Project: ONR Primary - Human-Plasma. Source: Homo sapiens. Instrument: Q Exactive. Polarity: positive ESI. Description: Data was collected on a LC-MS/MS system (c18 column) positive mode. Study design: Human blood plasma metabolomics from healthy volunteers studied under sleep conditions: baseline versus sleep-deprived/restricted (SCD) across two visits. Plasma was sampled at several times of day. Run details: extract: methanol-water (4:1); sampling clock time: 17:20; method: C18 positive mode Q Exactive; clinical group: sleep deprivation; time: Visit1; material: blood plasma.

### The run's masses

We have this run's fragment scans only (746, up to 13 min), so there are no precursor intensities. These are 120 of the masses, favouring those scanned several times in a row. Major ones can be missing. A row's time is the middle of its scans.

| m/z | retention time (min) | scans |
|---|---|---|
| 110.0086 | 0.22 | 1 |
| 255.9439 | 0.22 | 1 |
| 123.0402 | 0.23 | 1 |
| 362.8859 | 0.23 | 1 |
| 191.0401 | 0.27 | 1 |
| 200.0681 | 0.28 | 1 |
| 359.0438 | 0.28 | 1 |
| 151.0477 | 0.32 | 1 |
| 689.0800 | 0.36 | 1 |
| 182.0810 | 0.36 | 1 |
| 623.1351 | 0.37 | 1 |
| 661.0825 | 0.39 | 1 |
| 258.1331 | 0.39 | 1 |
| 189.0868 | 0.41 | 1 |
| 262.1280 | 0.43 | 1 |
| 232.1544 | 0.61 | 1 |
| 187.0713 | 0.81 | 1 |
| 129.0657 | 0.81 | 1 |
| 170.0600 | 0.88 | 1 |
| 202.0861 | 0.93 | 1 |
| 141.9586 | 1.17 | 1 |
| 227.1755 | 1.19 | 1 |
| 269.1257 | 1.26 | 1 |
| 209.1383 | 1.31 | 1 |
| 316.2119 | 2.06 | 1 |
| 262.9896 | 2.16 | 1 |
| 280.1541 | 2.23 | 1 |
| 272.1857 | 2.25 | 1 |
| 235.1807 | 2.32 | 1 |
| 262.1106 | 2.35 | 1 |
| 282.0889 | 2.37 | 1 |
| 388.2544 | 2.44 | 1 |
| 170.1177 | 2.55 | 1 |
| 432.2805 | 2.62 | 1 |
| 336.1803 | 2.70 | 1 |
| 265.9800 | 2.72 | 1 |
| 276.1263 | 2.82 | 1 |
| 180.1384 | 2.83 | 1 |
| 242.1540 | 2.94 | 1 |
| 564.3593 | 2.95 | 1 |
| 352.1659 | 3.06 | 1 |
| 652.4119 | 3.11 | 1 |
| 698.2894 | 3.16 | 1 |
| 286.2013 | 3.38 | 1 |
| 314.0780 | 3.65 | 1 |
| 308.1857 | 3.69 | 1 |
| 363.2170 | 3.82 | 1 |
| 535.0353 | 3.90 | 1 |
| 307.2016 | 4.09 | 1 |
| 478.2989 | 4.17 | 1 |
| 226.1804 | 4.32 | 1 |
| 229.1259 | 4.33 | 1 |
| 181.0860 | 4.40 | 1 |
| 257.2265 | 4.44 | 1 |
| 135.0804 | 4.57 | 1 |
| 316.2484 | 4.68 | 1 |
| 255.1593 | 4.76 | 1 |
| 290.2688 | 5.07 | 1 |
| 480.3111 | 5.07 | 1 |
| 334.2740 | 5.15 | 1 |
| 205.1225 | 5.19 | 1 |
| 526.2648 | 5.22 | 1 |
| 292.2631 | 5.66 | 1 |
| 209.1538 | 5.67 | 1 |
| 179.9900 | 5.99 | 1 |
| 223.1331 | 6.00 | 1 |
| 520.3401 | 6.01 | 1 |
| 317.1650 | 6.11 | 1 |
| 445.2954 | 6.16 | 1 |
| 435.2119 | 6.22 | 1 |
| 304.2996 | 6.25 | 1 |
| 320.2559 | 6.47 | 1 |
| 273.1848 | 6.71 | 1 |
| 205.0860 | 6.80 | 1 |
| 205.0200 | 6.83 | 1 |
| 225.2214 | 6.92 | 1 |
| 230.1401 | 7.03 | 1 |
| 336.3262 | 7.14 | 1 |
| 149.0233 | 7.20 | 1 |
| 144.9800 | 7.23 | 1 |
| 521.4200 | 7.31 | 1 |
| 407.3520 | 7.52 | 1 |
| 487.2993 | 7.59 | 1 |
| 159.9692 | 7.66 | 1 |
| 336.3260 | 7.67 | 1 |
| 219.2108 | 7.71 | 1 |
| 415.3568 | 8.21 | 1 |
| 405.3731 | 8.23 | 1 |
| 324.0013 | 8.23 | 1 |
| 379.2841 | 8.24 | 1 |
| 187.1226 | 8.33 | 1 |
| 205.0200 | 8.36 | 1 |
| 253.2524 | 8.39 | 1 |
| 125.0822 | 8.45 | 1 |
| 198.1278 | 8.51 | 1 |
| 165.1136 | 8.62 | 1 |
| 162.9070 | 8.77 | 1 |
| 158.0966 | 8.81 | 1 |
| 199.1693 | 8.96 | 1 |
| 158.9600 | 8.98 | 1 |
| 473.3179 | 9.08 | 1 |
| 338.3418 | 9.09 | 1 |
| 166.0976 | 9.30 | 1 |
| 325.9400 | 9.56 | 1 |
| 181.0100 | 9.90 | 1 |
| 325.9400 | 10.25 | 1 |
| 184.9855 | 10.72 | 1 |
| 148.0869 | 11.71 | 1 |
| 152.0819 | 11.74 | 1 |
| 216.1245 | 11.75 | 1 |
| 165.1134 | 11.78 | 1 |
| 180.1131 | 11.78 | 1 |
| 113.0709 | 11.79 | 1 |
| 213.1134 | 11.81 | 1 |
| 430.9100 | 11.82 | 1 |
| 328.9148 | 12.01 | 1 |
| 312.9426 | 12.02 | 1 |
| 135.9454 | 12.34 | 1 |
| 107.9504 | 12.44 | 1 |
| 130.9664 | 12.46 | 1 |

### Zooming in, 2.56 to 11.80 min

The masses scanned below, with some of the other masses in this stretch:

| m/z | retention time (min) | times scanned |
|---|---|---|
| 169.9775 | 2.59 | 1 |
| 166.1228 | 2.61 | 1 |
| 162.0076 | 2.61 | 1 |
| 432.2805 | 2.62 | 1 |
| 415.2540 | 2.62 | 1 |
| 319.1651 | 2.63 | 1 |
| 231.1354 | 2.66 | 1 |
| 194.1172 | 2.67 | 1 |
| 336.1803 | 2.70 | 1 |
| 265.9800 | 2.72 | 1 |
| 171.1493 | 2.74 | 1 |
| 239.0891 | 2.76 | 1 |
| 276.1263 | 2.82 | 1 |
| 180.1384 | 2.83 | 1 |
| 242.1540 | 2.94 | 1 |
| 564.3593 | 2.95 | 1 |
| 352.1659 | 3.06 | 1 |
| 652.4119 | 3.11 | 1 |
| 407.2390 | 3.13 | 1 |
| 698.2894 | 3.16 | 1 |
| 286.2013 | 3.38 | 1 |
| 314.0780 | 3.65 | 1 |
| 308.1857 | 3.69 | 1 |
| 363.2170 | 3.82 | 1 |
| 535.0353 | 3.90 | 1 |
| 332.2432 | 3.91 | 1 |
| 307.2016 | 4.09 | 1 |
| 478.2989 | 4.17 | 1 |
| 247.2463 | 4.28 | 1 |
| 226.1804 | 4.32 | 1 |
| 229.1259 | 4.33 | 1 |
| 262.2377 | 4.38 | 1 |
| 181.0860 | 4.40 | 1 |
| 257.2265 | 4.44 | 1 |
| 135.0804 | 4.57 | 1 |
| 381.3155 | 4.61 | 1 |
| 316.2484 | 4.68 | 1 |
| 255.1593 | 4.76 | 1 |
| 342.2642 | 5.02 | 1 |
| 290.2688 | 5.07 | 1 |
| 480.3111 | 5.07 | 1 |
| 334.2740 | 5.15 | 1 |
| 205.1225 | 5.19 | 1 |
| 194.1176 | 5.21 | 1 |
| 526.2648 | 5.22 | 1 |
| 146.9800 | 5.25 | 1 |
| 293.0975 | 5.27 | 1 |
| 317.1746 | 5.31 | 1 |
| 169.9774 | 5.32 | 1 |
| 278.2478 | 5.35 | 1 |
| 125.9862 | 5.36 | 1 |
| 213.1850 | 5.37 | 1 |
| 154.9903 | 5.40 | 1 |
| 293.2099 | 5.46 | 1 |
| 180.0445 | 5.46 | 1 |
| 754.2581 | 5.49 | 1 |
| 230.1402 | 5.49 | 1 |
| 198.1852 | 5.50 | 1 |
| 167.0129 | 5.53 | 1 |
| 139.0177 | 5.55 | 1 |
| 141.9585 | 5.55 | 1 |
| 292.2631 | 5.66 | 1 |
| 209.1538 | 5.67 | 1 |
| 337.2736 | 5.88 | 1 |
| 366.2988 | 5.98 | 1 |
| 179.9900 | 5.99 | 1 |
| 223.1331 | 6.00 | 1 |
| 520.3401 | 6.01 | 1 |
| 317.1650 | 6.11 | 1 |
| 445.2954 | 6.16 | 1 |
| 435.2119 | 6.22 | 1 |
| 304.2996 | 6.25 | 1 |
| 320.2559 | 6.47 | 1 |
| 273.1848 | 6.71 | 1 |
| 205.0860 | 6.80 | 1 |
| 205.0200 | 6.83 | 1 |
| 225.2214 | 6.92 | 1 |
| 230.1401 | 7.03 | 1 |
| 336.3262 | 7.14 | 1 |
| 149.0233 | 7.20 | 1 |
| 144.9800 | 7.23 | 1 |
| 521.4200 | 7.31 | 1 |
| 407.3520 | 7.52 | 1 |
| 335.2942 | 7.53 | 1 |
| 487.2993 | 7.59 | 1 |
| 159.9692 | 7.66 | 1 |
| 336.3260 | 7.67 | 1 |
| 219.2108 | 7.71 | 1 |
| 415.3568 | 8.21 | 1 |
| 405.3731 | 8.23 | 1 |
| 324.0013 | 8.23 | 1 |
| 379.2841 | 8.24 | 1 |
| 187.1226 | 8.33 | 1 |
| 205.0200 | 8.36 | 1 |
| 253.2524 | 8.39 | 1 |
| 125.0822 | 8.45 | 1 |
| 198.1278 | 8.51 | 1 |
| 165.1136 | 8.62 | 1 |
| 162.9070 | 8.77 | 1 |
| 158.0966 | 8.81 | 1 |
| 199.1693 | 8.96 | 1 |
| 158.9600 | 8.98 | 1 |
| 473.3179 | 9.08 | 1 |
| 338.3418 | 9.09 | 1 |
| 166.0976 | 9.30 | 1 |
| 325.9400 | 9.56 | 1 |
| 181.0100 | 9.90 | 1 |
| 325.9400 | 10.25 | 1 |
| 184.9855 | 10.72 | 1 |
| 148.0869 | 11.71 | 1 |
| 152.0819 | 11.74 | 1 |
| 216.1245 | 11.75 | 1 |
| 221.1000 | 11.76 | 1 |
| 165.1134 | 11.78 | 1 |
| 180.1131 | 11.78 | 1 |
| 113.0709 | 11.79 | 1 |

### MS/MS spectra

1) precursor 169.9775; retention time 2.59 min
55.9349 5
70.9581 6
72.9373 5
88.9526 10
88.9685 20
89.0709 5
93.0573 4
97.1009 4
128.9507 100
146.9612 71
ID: Reads as inorganic or metal-containing ion.

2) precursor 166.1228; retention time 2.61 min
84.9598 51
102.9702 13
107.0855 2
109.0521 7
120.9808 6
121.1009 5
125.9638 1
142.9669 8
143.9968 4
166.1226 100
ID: Best ion formula, uncertain: C10H16NO+.

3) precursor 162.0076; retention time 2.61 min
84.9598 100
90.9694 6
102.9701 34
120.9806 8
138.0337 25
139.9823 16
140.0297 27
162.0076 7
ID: Reads as inorganic or metal-containing ion.

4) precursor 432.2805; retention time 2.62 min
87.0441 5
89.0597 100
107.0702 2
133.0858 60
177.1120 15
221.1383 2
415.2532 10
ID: [M+NH4]+ of C18H38O10, probably Nonaethylene glycol, OCCOCCOCCOCCOCCOCCOCCOCCOCCO. Class: Organooxygen compounds.
Chance of each structure for C18H38O10 [M+NH4]+:
Nonaethylene glycol, OCCOCCOCCOCCOCCOCCOCCOCCOCCO, p=0.88
other, p=0.12
Fragment ions:
87.0441: C4H7O2+
89.0597: C4H9O2+ from *CCOCCO
133.0858: C6H13O3+ from *CCOCCOCCO
177.1120: C8H17O4+ from *CCOCCOCCOCCO
415.2532: C18H39O10+ loss of NH3

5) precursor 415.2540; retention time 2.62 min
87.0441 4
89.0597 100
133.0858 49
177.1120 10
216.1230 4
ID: Comes out with scan 4, and the two masses fit one molecule, C18H38O10, as [M+NH4]+ there and [M+H]+ here. Best structure, with high confidence: Nonaethylene glycol, OCCOCCOCCOCCOCCOCCOCCOCCOCCO (C18H38O10, [M+H]+). Class: Organooxygen compounds.
Chance of each structure for C18H38O10 [M+H]+:
Nonaethylene glycol, OCCOCCOCCOCCOCCOCCOCCOCCOCCO, p=0.92
other, p=0.08
Fragment ions:
87.0441: C4H7O2+
89.0597: C4H9O2+ from *CCOCCO
133.0858: C6H13O3+ from *CCOCCOCCO
177.1120: C8H17O4+ from *CCOCCOCCOCCO

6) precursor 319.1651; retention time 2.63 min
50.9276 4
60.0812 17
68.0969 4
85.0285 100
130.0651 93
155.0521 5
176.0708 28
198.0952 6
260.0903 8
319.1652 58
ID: [M+H]+ of C17H22N2O4, probably C[N+](C)(C)CC(CC(=O)[O-])OC(=O)Cc1c[nH]c2ccccc12.
Chance of each structure for C17H22N2O4 [M+H]+:
C[N+](C)(C)CC(CC(=O)[O-])OC(=O)Cc1c[nH]c2ccccc12, p=0.71
other, p=0.29
Fragment ions:
60.0812: C3H10N+ protonated trimethylamine
85.0285: C4H5O2+ acylcarnitine marker
130.0651: C9H8N+ indolylmethyl (quinolinium)
176.0708: C10H10NO2+ from *OC(=O)Cc1c[nH]c2ccccc12
319.1652: C17H23N2O4+ (precursor)

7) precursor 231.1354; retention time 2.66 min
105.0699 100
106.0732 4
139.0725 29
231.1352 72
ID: Tentatively 2-N-[(2-methylphenyl)methyl]-1,3,5-triazine-2,4,6-triamine, Cc1ccccc1CNc1nc(N)nc(N)n1 (C11H14N6, [M+H]+). Class: Benzene and substituted derivatives.
Chance of each structure for C11H14N6 [M+H]+:
2-N-[(2-methylphenyl)methyl]-1,3,5-triazine-2,4,6-triamine, Cc1ccccc1CNc1nc(N)nc(N)n1, p=0.51
2-N-[(4-methylphenyl)methyl]-1,3,5-triazine-2,4,6-triamine, Cc1ccc(CNc2nc(N)nc(N)n2)cc1, p=0.04
other, p=0.45

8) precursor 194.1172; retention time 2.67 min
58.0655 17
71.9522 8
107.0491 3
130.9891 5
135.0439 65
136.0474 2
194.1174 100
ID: Likely formula C11H16NO2 ([M]+, ion C11H16NO2+).
Chance of each structure for C11H16NO2 [M]+:
(4-carboxyphenyl)methyl-trimethylazanium, C[N+](C)(C)Cc1ccc(C(=O)O)cc1, p=0.48
(3-carboxyphenyl)methyl-trimethylazanium, C[N+](C)(C)Cc1cccc(C(=O)O)c1, p=0.03
other, p=0.49
Fragment ions:
58.0655: C3H8N+
107.0491: C7H7O+ loss of C4H9NO
135.0439: C8H7O2+ loss of C3H9N
194.1174: C11H16NO2+ (precursor)

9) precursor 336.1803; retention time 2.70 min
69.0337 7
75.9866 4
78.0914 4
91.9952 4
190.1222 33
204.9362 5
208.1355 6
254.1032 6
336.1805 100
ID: Likely formula C18H25NO5 ([M+H]+, ion C18H26NO5+). A better scan would help confirm this.
Chance of each structure for C18H25NO5 [M+H]+:
CC(C)(C)OC(=O)Nc1ccc(O)cc1C1(C(=O)O)CCCCC1, p=0.05
COc1ccc(C2(C(=O)O)CCCC2)c(NC(=O)OC(C)(C)C)c1, p=0.05
COc1ccc(NC(=O)OC(C)(C)C)c(C2(C(=O)O)CCCC2)c1, p=0.03
other, p=0.87
Fragment ions:
69.0337: C4H5O+
190.1222: C12H16NO+
254.1032: C12H16NO5+ loss of C6H10
336.1805: C18H26NO5+ (precursor)

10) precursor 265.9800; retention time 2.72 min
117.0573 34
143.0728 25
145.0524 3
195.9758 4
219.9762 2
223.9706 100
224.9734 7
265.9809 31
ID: Likely formula C11H8BrNO2 ([M+H]+, ion C11H9BrNO2+).
Fragment ions:
117.0573: C8H7N+•
143.0728: C10H9N+•
223.9706: C9H7BrNO+ loss of C2H2O
265.9809: C11H9BrNO2+ (precursor)

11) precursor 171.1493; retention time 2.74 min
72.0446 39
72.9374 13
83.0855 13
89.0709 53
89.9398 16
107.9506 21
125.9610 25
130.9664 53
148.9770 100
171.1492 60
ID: Best ion formula, uncertain: C9H19N2O+. Some main peaks are unassigned, so the spectrum may be mixed.

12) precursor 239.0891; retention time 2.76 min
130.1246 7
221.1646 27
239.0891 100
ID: The ion is C10H16NaO5+. This ion alone may not settle the call.

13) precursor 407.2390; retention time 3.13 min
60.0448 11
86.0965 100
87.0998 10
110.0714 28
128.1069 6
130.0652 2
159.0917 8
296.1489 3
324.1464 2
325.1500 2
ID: Low-mass fragments fit 159.0917 C10H11N2+, 128.1069 C7H14NO+, 110.0714 C5H8N3+, 86.0965 C5H12N+, 60.0448 C2H6NO+. No confident formula. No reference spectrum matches.

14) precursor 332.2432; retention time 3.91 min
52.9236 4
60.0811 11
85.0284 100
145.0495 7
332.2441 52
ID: Likely the lipid CAR 10:0;O (C17H33NO5, [M+H]+).
Fragment ions:
60.0811: C3H10N+
85.0284: C4H5O2+
145.0495: C6H9O4+
332.2441: C17H34NO5+ (precursor)

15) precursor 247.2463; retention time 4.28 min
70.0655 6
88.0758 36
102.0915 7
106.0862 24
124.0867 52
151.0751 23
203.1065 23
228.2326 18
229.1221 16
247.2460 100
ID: The ion is C14H32NO2+. The selected precursor is its M+1 isotope peak.

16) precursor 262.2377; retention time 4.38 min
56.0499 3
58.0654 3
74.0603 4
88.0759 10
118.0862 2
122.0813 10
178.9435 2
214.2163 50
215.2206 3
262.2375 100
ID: The ion is C14H32NO3+.
Fragment ions:
56.0499: C3H6N+
58.0654: C3H8N+
74.0603: C3H8NO+
88.0759: C4H10NO+
118.0862: C5H12NO2+
122.0813: C4H12NO3+
214.2163: C13H28NO+ loss of CH4O2
262.2375: C14H32NO3+ (precursor)

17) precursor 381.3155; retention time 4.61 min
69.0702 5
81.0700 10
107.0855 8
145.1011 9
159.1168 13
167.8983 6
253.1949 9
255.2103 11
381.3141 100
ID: Best ion formula, uncertain: C27H41O+. Class: Steroids and steroid derivatives.
Fragment ions:
69.0702: C5H9+
81.0700: C6H9+
107.0855: C8H11+
145.1011: C11H13+
159.1168: C12H15+
253.1949: C19H25+
255.2103: C19H27+
381.3141: C27H41O+ (precursor)

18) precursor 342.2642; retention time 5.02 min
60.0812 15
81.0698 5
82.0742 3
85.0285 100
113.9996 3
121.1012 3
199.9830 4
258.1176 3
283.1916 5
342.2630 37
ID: Level 3: CAR 12:1 | C19H35NO4 | [M+H]+.
Fragment ions:
60.0812: C3H10N+
81.0698: C6H9+
85.0285: C4H5O2+
342.2630: C19H36NO4+ (precursor)

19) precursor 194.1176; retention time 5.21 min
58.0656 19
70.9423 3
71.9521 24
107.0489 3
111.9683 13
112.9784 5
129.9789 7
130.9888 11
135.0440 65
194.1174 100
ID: Likely formula C11H16NO2 ([M]+, ion C11H16NO2+).
Chance of each structure for C11H16NO2 [M]+:
(4-carboxyphenyl)methyl-trimethylazanium, C[N+](C)(C)Cc1ccc(C(=O)O)cc1, p=0.48
(3-carboxyphenyl)methyl-trimethylazanium, C[N+](C)(C)Cc1cccc(C(=O)O)c1, p=0.03
other, p=0.49
Fragment ions:
58.0656: C3H8N+
107.0489: C7H7O+ loss of C4H9NO
135.0440: C8H7O2+ loss of C3H9N
194.1174: C11H16NO2+ (precursor)

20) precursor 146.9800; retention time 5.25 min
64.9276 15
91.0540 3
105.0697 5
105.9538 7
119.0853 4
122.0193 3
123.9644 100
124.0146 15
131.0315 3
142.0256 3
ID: Reads as inorganic or metal-containing ion. A better scan would help confirm this.

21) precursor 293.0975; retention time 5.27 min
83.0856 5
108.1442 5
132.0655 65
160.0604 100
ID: Tentatively EDTA, O=C(O)CN(CCN(CC(=O)O)CC(=O)O)CC(=O)O (C10H16N2O8, [M+H]+). Class: Carboxylic acids and derivatives.
Chance of each structure for C10H16N2O8 [M+H]+:
EDTA, O=C(O)CN(CCN(CC(=O)O)CC(=O)O)CC(=O)O, p=0.58
O=COCN(CCN(CC(=O)O)CC(=O)O)COC=O, p=0.12
EDDS, O=C(O)CC(NCCNC(CC(=O)O)C(=O)O)C(=O)O, p=0.06
other, p=0.24
Fragment ions:
83.0856: C6H11+
132.0655: C5H10NO3+
160.0604: C6H10NO4+

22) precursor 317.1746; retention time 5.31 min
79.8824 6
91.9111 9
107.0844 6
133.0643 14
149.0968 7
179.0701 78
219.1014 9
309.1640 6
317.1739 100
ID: The ion is C19H25O4+.
Chance of each structure for C19H24O4 [M+H]+:
COc1cc2c(c3c1CC(C)C(C)(CCC(C)=O)C3)COC2=O, p=0.09
CCCc1cc2c(c(O)c1C(=O)O)C1C=CCCC1C(C)(C)O2, p=0.06
CCCC=CC1OC(CO)C2OC3(Cc4ccccc4C3)OC12, p=0.04
other, p=0.81
Fragment ions:
133.0643: C9H9O+
149.0968: C10H13O+
179.0701: C10H11O3+
219.1014: C13H15O3+ loss of C6H10O
317.1739: C19H25O4+ (precursor)

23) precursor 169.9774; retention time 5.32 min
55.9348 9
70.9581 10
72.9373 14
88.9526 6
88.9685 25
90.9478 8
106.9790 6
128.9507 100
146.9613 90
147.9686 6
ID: Reads as inorganic or metal-containing ion.

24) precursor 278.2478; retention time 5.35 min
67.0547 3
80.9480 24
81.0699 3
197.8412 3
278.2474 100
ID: Best ion formula, uncertain: C18H32NO+. A better scan would help confirm this.

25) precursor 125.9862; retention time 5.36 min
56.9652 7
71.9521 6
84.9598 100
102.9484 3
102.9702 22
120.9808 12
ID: Likely calcium adduct ion: CaC3H4NO2+.

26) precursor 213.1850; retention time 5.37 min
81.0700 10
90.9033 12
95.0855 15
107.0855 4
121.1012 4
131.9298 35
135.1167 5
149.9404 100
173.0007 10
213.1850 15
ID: Likely formula C13H24O2 ([M+H]+, ion C13H25O2+). Some main peaks are unassigned, so the spectrum may be mixed.

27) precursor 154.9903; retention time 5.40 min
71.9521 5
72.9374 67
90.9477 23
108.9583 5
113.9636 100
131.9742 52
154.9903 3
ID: Reads as inorganic or metal-containing ion.

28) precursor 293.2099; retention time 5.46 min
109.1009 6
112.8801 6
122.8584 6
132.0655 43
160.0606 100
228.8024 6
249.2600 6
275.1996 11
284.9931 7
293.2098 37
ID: Precursor loses H2O to 275.1996. Low-mass fragments fit 109.1009 C8H13+. No confident formula. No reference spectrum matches.

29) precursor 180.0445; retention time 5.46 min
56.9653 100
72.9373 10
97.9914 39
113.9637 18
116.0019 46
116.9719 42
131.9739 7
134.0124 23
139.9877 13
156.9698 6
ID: Likely calcium adduct ion: CaC6H10N3O+.

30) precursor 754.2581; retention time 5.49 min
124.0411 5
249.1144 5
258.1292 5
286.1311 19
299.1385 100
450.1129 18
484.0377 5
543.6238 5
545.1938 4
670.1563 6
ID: Tentative formulas, best first: C38H41N3NaO12+, score 0.35. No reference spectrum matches.

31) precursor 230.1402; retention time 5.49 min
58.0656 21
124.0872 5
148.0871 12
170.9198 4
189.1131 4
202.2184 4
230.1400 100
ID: Best ion formula, uncertain: C12H16N5+.
Chance of each structure for C12H15N5 [M+H]+:
Cc1cc(Nc2cc(C)nc(C)n2)nc(C)n1, p=0.45
other, p=0.55
Fragment ions:
58.0656: C3H8N+
124.0872: C6H10N3+
148.0871: C8H10N3+ loss of C4H6N2
189.1131: C10H13N4+ loss of C2H3N
230.1400: C12H16N5+ (precursor)

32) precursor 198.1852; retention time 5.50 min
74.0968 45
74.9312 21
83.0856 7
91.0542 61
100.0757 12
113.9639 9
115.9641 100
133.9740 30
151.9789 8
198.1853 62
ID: The ion is C12H24NO+. A better scan would help confirm this.

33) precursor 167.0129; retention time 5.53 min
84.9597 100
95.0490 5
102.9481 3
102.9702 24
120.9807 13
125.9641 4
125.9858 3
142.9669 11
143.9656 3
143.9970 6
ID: Reads as inorganic or metal-containing ion.

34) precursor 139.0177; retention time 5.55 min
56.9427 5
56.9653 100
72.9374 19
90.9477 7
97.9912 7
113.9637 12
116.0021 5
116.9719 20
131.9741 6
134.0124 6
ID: Reads as inorganic or metal-containing ion.

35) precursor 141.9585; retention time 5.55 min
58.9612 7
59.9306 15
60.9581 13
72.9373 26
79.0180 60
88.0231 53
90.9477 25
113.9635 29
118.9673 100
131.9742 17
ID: Reads as inorganic or metal-containing ion.

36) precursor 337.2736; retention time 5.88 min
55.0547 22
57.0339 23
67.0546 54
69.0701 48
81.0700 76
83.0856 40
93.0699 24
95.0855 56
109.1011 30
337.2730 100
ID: The ion is C21H37O3+.
Fragment ions:
55.0547: C4H7+
57.0339: C3H5O+
67.0546: C5H7+
69.0701: C5H9+
81.0700: C6H9+
83.0856: C6H11+
93.0699: C7H9+
95.0855: C7H11+
109.1011: C8H13+
337.2730: C21H37O3+ (precursor)

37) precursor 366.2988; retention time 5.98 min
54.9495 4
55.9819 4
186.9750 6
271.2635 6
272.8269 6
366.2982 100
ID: Best ion formula, uncertain: C22H40NO3+. A better scan would help confirm this.

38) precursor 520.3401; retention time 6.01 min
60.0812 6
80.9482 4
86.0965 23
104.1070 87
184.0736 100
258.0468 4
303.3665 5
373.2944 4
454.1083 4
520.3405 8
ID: Fragments are those of a lysophosphatidylcholine. Mass fits LPC 18:2, C26H50NO7P, as [M+H]+.
Fragment ions:
60.0812: C3H10N+
86.0965: C5H12N+
104.1070: C5H14NO+
184.0736: C5H15NO4P+
520.3405: C26H51NO7P+ (precursor)

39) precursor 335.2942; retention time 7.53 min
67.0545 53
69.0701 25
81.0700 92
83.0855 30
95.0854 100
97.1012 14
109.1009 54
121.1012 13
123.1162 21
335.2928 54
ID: The ion is C22H39O2+.
Fragment ions:
67.0545: C5H7+
69.0701: C5H9+
81.0700: C6H9+
83.0855: C6H11+
95.0854: C7H11+
97.1012: C7H13+
109.1009: C8H13+
121.1012: C9H13+
123.1162: C9H15+
335.2928: C22H39O2+ (precursor)

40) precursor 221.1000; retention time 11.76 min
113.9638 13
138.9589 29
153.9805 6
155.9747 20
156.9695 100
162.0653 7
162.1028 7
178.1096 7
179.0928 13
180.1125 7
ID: Low-mass fragments fit 162.1028 C9H12N3+. No confident formula. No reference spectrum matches.

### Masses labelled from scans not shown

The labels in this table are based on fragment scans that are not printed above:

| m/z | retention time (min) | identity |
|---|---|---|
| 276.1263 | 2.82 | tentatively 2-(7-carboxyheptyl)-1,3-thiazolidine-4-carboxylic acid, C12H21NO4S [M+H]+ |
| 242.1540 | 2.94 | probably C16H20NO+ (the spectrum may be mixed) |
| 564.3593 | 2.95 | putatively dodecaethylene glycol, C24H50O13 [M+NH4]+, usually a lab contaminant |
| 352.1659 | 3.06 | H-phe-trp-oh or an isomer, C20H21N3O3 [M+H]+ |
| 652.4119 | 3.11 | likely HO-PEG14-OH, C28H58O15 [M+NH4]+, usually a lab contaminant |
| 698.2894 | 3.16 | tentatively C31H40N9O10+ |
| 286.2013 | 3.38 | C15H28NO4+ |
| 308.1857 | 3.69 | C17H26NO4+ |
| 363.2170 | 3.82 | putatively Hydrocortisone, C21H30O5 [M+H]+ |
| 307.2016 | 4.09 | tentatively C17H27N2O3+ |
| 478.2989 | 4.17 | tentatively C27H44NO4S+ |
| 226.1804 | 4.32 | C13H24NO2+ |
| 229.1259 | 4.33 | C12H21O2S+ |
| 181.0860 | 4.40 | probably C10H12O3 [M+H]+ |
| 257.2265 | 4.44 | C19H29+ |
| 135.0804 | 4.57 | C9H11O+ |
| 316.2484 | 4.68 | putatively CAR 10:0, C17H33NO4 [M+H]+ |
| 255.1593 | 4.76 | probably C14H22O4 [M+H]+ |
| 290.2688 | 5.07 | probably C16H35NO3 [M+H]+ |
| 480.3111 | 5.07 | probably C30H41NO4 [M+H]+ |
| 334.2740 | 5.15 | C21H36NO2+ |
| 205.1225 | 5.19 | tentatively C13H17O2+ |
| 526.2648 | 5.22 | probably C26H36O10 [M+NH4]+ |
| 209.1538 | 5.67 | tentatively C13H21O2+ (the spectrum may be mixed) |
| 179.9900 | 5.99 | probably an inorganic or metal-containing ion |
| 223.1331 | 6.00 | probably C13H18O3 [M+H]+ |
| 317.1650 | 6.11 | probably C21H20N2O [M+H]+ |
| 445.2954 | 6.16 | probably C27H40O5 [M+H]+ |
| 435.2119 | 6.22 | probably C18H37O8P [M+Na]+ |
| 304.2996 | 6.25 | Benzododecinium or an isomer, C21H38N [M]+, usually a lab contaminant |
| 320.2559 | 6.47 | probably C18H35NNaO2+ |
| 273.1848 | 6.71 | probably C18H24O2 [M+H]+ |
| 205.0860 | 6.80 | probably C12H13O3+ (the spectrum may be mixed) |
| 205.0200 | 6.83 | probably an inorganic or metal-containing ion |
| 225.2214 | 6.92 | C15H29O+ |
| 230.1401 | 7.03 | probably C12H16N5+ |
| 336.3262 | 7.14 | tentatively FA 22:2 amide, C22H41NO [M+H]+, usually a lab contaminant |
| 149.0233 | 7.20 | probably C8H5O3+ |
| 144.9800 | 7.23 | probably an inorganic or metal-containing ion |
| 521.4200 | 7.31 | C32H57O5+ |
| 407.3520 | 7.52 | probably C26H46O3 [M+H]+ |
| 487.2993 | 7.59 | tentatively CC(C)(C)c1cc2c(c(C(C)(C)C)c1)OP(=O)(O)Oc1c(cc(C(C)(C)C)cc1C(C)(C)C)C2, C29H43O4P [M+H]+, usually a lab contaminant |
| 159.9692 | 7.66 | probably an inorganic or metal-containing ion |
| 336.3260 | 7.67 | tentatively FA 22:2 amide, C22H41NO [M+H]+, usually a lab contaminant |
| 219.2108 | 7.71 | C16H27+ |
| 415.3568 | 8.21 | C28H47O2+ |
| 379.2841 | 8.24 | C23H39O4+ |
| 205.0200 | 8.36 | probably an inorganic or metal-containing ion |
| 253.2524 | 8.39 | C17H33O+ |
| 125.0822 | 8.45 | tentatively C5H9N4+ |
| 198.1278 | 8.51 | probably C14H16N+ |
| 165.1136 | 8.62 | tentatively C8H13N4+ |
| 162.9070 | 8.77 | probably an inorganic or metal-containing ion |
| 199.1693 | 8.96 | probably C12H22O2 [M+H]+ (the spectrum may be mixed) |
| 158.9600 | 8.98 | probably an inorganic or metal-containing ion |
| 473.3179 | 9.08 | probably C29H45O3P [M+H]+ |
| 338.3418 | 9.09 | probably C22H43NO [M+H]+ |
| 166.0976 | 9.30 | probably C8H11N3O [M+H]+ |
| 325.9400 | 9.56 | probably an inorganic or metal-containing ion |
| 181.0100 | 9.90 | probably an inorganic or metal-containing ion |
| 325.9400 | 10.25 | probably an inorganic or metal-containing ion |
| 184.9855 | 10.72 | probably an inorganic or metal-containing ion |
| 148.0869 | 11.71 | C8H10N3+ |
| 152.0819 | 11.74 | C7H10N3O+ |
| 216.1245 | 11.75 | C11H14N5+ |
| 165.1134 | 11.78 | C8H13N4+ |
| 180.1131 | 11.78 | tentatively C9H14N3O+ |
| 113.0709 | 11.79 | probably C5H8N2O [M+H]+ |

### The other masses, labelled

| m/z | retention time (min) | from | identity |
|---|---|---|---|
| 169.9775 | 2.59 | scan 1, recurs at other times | probably an inorganic or metal-containing ion (perhaps background, or a peak's tail) |
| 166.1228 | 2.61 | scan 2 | tentatively C10H16NO+ |
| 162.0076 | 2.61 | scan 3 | probably an inorganic or metal-containing ion |
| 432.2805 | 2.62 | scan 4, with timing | probably [M+NH4]+ of the molecule that gives 415.2540 (Nonaethylene glycol), usually a lab contaminant |
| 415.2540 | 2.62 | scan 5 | Nonaethylene glycol, C18H38O10 [M+H]+, usually a lab contaminant |
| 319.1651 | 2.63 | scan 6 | likely C[N+](C)(C)CC(CC(=O)[O-])OC(=O)Cc1c[nH]c2ccccc12, C17H22N2O4 [M+H]+ |
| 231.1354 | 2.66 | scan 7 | tentatively 2-N-[(2-methylphenyl)methyl]-1,3,5-triazine-2,4,6-triamine, C11H14N6 [M+H]+ |
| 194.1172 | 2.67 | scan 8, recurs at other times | probably C11H16NO2 [M]+ (perhaps background, or a peak's tail) |
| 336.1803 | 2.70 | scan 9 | probably C18H25NO5 [M+H]+ |
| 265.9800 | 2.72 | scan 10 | probably C11H8BrNO2 [M+H]+ |
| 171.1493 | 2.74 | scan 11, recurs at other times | tentatively C9H19N2O+ (the spectrum may be mixed) (perhaps background, or a peak's tail) |
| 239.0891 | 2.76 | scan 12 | probably C10H16NaO5+ |
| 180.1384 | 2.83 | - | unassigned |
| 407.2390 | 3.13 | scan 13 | unassigned |
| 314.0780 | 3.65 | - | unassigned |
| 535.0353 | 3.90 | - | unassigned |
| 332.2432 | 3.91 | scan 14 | likely CAR 10:0;O, C17H33NO5 [M+H]+ |
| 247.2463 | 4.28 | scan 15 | perhaps an isotope peak of C14H32NO2+ |
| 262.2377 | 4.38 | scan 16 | C14H32NO3+ |
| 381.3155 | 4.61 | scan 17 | tentatively C27H41O+ |
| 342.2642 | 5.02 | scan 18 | CAR 12:1, C19H35NO4 [M+H]+ |
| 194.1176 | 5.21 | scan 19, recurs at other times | probably C11H16NO2 [M]+ (perhaps background, or a peak's tail) |
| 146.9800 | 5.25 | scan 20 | probably an inorganic or metal-containing ion |
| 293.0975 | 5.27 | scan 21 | tentatively EDTA, C10H16N2O8 [M+H]+, usually a lab contaminant |
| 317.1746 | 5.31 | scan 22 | C19H25O4+ |
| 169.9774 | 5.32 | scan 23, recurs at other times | probably an inorganic or metal-containing ion (perhaps background, or a peak's tail) |
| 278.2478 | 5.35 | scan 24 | tentatively C18H32NO+ |
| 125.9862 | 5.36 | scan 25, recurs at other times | probably a calcium adduct ion (perhaps background, or a peak's tail) |
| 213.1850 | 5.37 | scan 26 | probably C13H24O2 [M+H]+ (the spectrum may be mixed) |
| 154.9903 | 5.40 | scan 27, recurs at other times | probably an inorganic or metal-containing ion (perhaps background, or a peak's tail) |
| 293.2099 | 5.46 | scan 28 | unassigned |
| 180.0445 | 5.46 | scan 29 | probably a calcium adduct ion |
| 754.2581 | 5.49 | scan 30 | unassigned |
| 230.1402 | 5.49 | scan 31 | tentatively C12H16N5+ |
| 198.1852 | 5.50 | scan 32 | probably C12H24NO+ |
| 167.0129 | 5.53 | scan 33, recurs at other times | probably an inorganic or metal-containing ion (perhaps background, or a peak's tail) |
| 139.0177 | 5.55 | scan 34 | probably an inorganic or metal-containing ion |
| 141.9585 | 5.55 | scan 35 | probably an inorganic or metal-containing ion |
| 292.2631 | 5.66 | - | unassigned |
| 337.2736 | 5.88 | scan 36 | C21H37O3+ |
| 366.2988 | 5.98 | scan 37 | tentatively C22H40NO3+ |
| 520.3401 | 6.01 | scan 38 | LPC 18:2, C26H50NO7P [M+H]+ |
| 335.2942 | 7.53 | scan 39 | C22H39O2+ |
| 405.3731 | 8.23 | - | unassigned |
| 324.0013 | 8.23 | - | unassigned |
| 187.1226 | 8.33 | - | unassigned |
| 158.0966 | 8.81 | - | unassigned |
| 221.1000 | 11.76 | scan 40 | unassigned |

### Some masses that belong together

- At 2.62 min, 2 masses probably come from one molecule, Nonaethylene glycol (C18H38O10), usually a lab contaminant: 415.2540 [M+H]+ and 432.2805 [M+NH4]+.